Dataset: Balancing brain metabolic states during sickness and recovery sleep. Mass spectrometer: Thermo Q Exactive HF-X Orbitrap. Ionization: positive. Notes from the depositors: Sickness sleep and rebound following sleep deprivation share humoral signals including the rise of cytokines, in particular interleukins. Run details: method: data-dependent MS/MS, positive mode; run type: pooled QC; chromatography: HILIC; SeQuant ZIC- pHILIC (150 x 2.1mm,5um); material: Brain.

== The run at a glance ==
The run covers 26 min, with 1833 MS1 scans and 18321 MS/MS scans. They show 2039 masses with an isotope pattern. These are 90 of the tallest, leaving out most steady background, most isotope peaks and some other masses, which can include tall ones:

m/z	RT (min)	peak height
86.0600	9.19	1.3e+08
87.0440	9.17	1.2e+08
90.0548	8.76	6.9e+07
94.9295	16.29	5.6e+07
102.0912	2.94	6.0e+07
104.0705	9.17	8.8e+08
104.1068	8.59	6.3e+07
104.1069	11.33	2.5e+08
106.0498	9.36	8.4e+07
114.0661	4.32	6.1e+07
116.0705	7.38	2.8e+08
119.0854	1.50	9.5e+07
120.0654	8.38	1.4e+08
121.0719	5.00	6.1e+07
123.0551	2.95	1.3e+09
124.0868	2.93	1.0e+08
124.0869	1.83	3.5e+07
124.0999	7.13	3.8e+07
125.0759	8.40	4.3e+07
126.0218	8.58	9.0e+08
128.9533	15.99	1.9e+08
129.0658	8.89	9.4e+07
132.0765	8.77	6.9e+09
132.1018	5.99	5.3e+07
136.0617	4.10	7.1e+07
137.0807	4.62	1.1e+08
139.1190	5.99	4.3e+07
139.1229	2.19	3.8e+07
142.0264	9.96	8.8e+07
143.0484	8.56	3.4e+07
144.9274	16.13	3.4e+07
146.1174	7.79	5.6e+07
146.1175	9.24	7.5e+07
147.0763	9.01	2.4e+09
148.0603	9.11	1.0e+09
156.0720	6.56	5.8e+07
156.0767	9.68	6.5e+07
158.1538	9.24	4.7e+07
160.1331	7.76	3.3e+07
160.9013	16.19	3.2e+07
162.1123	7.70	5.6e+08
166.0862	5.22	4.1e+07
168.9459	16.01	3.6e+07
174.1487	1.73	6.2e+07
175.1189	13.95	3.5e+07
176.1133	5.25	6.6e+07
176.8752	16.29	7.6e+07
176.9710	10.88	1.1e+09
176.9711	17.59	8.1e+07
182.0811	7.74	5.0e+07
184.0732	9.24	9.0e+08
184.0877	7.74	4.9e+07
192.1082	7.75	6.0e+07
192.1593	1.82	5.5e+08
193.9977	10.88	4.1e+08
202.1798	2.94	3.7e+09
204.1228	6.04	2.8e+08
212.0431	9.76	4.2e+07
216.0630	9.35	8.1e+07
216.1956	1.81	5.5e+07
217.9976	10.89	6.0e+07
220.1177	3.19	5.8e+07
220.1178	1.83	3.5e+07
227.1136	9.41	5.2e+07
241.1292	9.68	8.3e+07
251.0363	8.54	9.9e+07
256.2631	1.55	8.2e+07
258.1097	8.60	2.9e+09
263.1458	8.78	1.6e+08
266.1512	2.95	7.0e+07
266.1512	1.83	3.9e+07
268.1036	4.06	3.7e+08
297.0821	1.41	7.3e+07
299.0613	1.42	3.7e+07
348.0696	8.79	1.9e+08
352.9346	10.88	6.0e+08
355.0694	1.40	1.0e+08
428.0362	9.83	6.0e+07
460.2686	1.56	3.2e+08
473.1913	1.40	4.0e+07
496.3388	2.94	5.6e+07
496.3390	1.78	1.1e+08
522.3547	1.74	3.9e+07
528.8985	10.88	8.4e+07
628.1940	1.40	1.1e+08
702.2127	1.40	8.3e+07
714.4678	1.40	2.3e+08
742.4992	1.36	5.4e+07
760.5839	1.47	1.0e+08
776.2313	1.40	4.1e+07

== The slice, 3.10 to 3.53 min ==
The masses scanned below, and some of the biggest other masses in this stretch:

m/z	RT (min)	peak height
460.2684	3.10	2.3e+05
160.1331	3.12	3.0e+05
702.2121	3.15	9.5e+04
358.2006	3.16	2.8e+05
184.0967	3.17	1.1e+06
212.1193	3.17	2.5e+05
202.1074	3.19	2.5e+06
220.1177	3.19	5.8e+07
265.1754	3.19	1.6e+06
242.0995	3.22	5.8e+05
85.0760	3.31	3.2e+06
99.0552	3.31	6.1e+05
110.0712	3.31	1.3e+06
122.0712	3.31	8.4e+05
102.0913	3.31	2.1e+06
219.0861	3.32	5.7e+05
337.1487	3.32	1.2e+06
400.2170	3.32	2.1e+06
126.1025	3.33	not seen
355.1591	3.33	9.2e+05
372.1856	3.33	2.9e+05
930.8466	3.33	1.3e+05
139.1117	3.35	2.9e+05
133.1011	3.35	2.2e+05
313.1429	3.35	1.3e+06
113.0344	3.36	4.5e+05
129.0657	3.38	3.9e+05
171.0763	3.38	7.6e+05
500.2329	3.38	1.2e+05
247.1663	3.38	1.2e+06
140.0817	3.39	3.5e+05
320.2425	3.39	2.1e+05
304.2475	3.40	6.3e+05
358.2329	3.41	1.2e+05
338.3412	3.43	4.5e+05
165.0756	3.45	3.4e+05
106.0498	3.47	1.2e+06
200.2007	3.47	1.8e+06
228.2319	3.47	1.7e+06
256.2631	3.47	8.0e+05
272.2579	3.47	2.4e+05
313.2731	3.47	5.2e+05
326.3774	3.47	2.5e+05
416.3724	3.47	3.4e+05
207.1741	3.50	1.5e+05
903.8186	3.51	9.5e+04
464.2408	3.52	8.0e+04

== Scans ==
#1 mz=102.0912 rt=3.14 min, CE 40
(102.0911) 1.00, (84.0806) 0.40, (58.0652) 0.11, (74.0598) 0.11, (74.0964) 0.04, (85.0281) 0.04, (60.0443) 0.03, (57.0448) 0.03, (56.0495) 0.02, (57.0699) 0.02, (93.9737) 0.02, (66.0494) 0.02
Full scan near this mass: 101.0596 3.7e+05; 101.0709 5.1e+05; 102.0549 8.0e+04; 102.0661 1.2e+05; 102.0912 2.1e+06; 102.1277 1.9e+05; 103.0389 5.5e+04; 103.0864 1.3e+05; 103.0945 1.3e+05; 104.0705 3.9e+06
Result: Ion formula C5H12NO+; adduct and structure open. Estimated probability 1.00.
Assigned peaks:
56.0495 C3H6N+
57.0699 C4H9+
58.0652 C3H8N+
60.0443 C2H6NO+
74.0598 C3H8NO+
74.0964 C4H12N+
84.0806 C5H10N+
102.0911 C5H12NO+ (precursor)

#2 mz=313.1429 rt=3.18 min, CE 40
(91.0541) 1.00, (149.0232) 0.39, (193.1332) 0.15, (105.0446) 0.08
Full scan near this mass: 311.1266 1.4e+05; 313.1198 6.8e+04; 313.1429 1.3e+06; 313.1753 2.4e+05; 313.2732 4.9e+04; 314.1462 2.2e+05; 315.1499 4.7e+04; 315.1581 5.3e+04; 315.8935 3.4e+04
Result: Low-mass fragments fit 105.0446 C6H5N2+, 91.0541 C7H7+. Often a marker: 91.0541 (benzyl or tropylium); isomers are possible. Formula: undetermined. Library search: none.

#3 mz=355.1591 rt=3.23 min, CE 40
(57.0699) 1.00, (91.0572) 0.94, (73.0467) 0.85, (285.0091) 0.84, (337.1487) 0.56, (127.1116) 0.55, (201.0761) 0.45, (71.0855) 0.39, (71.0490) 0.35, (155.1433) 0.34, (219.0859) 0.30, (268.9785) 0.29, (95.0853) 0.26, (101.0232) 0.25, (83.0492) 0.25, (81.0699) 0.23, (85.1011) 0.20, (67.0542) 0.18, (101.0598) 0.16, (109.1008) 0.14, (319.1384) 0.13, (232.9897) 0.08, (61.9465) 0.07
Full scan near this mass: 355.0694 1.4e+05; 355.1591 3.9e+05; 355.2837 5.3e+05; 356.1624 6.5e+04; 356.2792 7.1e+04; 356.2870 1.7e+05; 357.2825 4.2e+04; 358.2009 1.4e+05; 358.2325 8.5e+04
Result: Ion formula probably C14H27O10+. Another ion of the same compound would help confirm this. Estimated probability 0.75. The spectrum may be mixed.
Assigned peaks:
57.0699 C4H9+
67.0542 C5H7+
71.0490 C4H7O+
71.0855 C5H11+
81.0699 C6H9+
83.0492 C5H7O+
85.1011 C6H13+
95.0853 C7H11+
101.0232 C4H5O3+
101.0598 C5H9O2+
109.1008 C8H13+
127.1116 C8H15O+
155.1433 C10H19O+
219.0859 C9H15O6+
319.1384 C14H23O8+
337.1487 C14H25O9+

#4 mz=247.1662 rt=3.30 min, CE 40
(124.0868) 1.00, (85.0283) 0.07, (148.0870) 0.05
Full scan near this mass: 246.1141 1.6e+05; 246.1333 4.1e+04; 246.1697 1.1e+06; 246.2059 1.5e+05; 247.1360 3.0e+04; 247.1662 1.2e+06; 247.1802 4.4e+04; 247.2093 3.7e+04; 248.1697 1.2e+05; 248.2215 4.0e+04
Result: Ion formula probably C12H19N6+. Estimated probability 0.74.
Assigned peaks:
124.0868 C6H10N3+
148.0870 C8H10N3+

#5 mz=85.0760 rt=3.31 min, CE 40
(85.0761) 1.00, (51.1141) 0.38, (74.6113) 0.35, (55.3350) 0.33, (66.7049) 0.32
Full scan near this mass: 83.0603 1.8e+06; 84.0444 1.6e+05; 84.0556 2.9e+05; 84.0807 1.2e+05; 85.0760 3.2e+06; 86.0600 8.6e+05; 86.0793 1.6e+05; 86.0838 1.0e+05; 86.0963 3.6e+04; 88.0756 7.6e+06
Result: Ion formula probably C4H9N2+. This scan alone may not settle the call. Much of the strong signal is not assigned to this ion.

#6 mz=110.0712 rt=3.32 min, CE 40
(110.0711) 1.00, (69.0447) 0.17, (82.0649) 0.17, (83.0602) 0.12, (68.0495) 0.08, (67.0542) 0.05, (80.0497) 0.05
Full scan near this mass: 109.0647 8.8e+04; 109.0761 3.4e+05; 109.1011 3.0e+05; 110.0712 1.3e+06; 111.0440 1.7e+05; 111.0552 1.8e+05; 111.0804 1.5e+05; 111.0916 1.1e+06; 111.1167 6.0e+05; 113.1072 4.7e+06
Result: Ion formula C5H8N3+; adduct and structure open. Estimated probability 1.00.
Assigned peaks:
68.0495 C4H6N+
69.0447 C3H5N2+
83.0602 C4H7N2+
110.0711 C5H8N3+ (precursor)

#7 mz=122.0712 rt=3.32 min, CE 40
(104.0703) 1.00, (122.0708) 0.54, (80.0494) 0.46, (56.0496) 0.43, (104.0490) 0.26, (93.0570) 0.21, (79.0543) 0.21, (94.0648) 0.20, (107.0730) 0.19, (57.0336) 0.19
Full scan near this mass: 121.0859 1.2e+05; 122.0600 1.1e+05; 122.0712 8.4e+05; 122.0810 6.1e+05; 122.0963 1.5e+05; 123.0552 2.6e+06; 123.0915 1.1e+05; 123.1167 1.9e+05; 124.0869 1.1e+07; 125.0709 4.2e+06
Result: Low-mass fragments fit 94.0648 C6H8N+, 80.0494 C5H6N+, 79.0543 C6H7+, 57.0336 C3H5O+. Formula: undetermined. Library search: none. The spectrum may be mixed.

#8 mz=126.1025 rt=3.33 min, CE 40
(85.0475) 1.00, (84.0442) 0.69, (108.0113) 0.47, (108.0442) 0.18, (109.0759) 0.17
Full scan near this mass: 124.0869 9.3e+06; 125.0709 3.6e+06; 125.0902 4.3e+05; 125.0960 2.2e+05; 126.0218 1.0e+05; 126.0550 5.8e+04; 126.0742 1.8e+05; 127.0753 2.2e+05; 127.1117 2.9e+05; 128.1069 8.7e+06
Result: C6H12N3+; most likely C6H11N3 as [M+H]+. No structure assigned.

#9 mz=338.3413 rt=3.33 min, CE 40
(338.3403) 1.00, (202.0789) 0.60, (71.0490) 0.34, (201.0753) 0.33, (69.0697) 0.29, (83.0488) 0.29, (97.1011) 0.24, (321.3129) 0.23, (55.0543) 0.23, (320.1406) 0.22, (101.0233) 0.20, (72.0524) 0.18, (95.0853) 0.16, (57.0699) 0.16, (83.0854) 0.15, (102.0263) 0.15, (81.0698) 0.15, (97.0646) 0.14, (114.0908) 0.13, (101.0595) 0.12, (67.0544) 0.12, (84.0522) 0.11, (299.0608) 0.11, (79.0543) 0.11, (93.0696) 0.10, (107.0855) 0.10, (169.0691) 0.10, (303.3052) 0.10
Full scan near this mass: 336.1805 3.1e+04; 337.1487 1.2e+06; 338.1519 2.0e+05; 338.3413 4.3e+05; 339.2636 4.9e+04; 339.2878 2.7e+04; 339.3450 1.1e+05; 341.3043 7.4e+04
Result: Ion formula probably C22H44NO+. Estimated probability 0.86.
Assigned peaks:
55.0543 C4H7+
57.0699 C4H9+
67.0544 C5H7+
69.0697 C5H9+
71.0490 C4H7O+
79.0543 C6H7+
81.0698 C6H9+
83.0488 C5H7O+
83.0854 C6H11+
93.0696 C7H9+
95.0853 C7H11+
97.0646 C6H9O+
97.1011 C7H13+
107.0855 C8H11+
114.0908 C6H12NO+
303.3052 C22H39+
338.3403 C22H44NO+ (precursor)

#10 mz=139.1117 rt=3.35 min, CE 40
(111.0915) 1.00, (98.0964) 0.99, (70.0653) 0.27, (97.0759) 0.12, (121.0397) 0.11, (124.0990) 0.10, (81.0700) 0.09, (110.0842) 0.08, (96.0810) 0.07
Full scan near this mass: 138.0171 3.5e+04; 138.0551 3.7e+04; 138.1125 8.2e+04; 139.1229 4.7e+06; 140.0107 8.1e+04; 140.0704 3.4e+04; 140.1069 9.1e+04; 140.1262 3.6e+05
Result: Low-mass fragments fit 111.0915 C6H11N2+, 98.0964 C6H12N+, 97.0759 C5H9N2+, 96.0810 C6H10N+, 81.0700 C6H9+, 70.0653 C4H8N+. Often a marker: 70.0653 (proline immonium); isomers are possible. Formula: undetermined. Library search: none. The spectrum may be mixed.

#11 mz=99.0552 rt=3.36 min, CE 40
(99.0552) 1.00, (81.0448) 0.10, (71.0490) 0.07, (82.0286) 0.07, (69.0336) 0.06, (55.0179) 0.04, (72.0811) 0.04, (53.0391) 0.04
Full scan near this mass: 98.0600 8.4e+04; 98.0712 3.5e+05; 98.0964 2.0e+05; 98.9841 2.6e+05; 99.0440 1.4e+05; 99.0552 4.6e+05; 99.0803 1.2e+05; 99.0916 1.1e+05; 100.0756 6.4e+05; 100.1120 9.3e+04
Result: Ion formula C4H7N2O+; adduct and structure open. The spectrum may be mixed.

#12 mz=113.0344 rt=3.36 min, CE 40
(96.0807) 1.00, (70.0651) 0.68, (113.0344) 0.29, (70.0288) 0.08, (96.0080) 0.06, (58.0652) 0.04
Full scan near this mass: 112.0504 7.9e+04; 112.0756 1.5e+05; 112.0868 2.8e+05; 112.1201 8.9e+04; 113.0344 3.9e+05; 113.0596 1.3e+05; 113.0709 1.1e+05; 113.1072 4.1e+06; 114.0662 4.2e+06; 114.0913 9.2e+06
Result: Ion formula C4H5N2O2+; adduct and structure open. Much of the strong signal is not assigned to this ion. The spectrum may be mixed.

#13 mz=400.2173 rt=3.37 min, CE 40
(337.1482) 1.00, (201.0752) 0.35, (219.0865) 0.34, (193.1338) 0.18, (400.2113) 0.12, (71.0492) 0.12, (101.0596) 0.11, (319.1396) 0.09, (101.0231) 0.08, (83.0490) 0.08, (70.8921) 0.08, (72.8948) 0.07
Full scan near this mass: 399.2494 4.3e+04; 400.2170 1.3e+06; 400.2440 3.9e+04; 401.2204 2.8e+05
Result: Low-mass fragments fit 101.0596 C5H9O2+, 101.0231 C4H5O3+, 83.0490 C5H7O+, 71.0492 C4H7O+. Formula: undetermined. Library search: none.

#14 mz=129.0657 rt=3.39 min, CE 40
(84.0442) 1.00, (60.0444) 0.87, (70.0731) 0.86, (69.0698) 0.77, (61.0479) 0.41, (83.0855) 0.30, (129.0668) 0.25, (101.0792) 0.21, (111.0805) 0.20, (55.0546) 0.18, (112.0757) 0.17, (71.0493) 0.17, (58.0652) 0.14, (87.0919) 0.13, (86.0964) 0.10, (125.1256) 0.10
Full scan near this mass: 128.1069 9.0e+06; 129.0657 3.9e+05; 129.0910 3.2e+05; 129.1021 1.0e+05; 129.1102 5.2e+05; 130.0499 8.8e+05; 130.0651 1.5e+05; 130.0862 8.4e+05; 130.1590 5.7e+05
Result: Ion formula C5H9N2O2+; adduct and structure open. The spectrum may be mixed.

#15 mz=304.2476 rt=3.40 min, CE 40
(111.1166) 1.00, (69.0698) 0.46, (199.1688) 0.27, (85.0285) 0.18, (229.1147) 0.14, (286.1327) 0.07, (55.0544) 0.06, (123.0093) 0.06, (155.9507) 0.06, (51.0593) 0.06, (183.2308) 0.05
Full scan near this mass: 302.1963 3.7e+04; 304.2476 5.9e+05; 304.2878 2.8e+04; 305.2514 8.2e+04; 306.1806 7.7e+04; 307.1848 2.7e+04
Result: Likely 2,2,4-Trimethyl-1,3-pentadienol diisobutyrate, CC(C)C(=O)OCC(C)(C)C(OC(=O)C(C)C)C(C)C or a close isomer (C16H30O4, [M+NH4]+). Estimated probability 0.80. Class: Carboxylic acids and derivatives.
Structure candidates for C16H30O4 [M+NH4]+, most likely first:
0.44 2,2,4-Trimethyl-1,3-pentadienol diisobutyrate, CC(C)C(=O)OCC(C)(C)C(OC(=O)C(C)C)C(C)C
0.56 not listed
Assigned peaks:
55.0544 C4H7+
69.0698 C5H9+
85.0285 C4H5O2+
111.1166 C8H15+
199.1688 C12H23O2+

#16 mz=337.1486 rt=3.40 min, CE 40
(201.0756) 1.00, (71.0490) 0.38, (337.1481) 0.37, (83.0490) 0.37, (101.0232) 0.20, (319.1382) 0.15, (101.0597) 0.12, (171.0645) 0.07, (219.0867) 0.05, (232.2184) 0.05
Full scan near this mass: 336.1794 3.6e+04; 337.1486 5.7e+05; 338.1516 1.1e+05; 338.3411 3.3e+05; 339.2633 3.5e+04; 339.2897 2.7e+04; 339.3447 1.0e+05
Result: Appears at about the same time as scan 3, and together they fit one molecule, C14H26O10, as [M+H]+ there and [M+H-H2O]+ here. So this ion is probably C14H25O9+.
Structure candidates for C14H24O9 [M+H]+, most likely first:
0.16 O=C(CCC(=O)OCC1(CO)COC1)OCC(CO)(CO)CO (in silico)
0.84 not listed
Assigned peaks:
71.0490 C4H7O+
83.0490 C5H7O+
101.0232 C4H5O3+
101.0597 C5H9O2+
171.0645 C8H11O4+
201.0756 C9H13O5+
219.0867 C9H15O6+
319.1382 C14H23O8+
337.1481 C14H25O9+ (precursor)

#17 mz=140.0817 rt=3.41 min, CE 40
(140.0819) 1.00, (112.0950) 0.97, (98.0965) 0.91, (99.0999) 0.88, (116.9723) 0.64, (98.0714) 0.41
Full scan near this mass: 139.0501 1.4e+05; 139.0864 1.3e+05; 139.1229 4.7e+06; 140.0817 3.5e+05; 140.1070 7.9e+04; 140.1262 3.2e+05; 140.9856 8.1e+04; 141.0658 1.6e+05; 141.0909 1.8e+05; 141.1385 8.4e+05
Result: Ion formula C6H10N3O+; adduct and structure open. Another ion of the same compound would help confirm this. The spectrum may be mixed.

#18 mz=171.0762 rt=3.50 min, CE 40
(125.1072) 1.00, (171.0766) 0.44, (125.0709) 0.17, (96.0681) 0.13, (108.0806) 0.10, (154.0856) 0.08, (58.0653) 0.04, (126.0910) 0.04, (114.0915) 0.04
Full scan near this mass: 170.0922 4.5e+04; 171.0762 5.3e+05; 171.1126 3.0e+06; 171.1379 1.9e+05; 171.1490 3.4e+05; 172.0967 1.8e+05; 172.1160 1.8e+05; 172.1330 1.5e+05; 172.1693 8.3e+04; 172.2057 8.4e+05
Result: Ion formula probably C7H11N2O3+. The spectrum may be mixed.

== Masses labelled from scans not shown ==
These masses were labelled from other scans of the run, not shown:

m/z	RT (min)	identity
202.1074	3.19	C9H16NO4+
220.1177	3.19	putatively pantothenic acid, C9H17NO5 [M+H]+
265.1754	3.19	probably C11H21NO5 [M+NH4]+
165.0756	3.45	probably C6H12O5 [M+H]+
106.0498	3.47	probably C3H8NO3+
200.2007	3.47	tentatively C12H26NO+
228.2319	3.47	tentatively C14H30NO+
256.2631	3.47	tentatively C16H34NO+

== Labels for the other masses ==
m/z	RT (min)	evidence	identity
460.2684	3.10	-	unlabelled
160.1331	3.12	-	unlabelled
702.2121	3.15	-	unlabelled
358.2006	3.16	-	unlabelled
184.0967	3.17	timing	probably [M+H-2H2O]+ of the molecule that gives 220.1177 (putatively pantothenic acid)
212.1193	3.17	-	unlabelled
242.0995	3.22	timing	probably [M+Na]+ of the molecule that gives 220.1177 (putatively pantothenic acid)
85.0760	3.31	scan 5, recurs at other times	tentatively C4H9N2+ (the spectrum may be mixed) (perhaps background, or a peak's tail)
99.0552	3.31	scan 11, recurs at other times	probably C4H7N2O+ (the spectrum may be mixed) (perhaps background, or a peak's tail)
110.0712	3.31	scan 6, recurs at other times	C5H8N3+ (perhaps background, or a peak's tail)
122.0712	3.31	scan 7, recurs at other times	unlabelled (perhaps background, or a peak's tail)
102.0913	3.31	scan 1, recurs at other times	C5H12NO+ (perhaps background, or a peak's tail)
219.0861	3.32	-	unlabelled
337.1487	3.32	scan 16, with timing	probably [M+H-H2O]+ of the molecule that gives 355.1591 (tentatively C14H26O10)
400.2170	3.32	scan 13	unlabelled
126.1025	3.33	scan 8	probably C6H11N3 [M+H]+ (not in the survey scan, so doubtful)
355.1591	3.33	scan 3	tentatively C14H27O10+ (the spectrum may be mixed), which with 372.1856 and 337.1487 fits [M+H]+ of C14H26O10
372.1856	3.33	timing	probably [M+NH4]+ of the molecule that gives 355.1591 (tentatively C14H26O10)
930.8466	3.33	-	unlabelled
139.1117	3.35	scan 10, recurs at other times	unlabelled (perhaps background, or a peak's tail)
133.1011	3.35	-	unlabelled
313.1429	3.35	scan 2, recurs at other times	unlabelled (perhaps background, or a peak's tail)
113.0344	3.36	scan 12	probably C4H5N2O2+ (the spectrum may be mixed)
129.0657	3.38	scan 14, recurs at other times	probably C5H9N2O2+ (the spectrum may be mixed) (perhaps background, or a peak's tail)
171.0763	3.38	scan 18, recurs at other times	tentatively C7H11N2O3+ (the spectrum may be mixed) (perhaps background, or a peak's tail)
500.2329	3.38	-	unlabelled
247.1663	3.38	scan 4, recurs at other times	tentatively C12H19N6+ (perhaps background, or a peak's tail)
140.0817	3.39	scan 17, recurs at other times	probably C6H10N3O+ (the spectrum may be mixed) (perhaps background, or a peak's tail)
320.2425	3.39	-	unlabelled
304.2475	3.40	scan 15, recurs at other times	likely 2,2,4-Trimethyl-1,3-pentadienol diisobutyrate or an isomer, C16H30O4 [M+NH4]+, usually a lab contaminant (perhaps background, or a peak's tail)
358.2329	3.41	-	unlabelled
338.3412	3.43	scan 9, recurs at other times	tentatively C22H44NO+ (perhaps background, or a peak's tail)
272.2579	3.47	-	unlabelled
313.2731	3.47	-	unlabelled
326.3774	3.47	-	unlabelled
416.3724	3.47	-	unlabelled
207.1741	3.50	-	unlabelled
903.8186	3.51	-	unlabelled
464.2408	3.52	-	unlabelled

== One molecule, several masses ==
- At 3.19 min, 3 masses probably come from one molecule, putatively pantothenic acid (C9H17NO5): 220.1177 [M+H]+, 242.0995 [M+Na]+ and 184.0967 [M+H-2H2O]+.
- At 3.33 min, 3 masses probably come from one molecule, C14H26O10: 355.1591 [M+H]+, 372.1856 [M+NH4]+ and 337.1487 [M+H-H2O]+.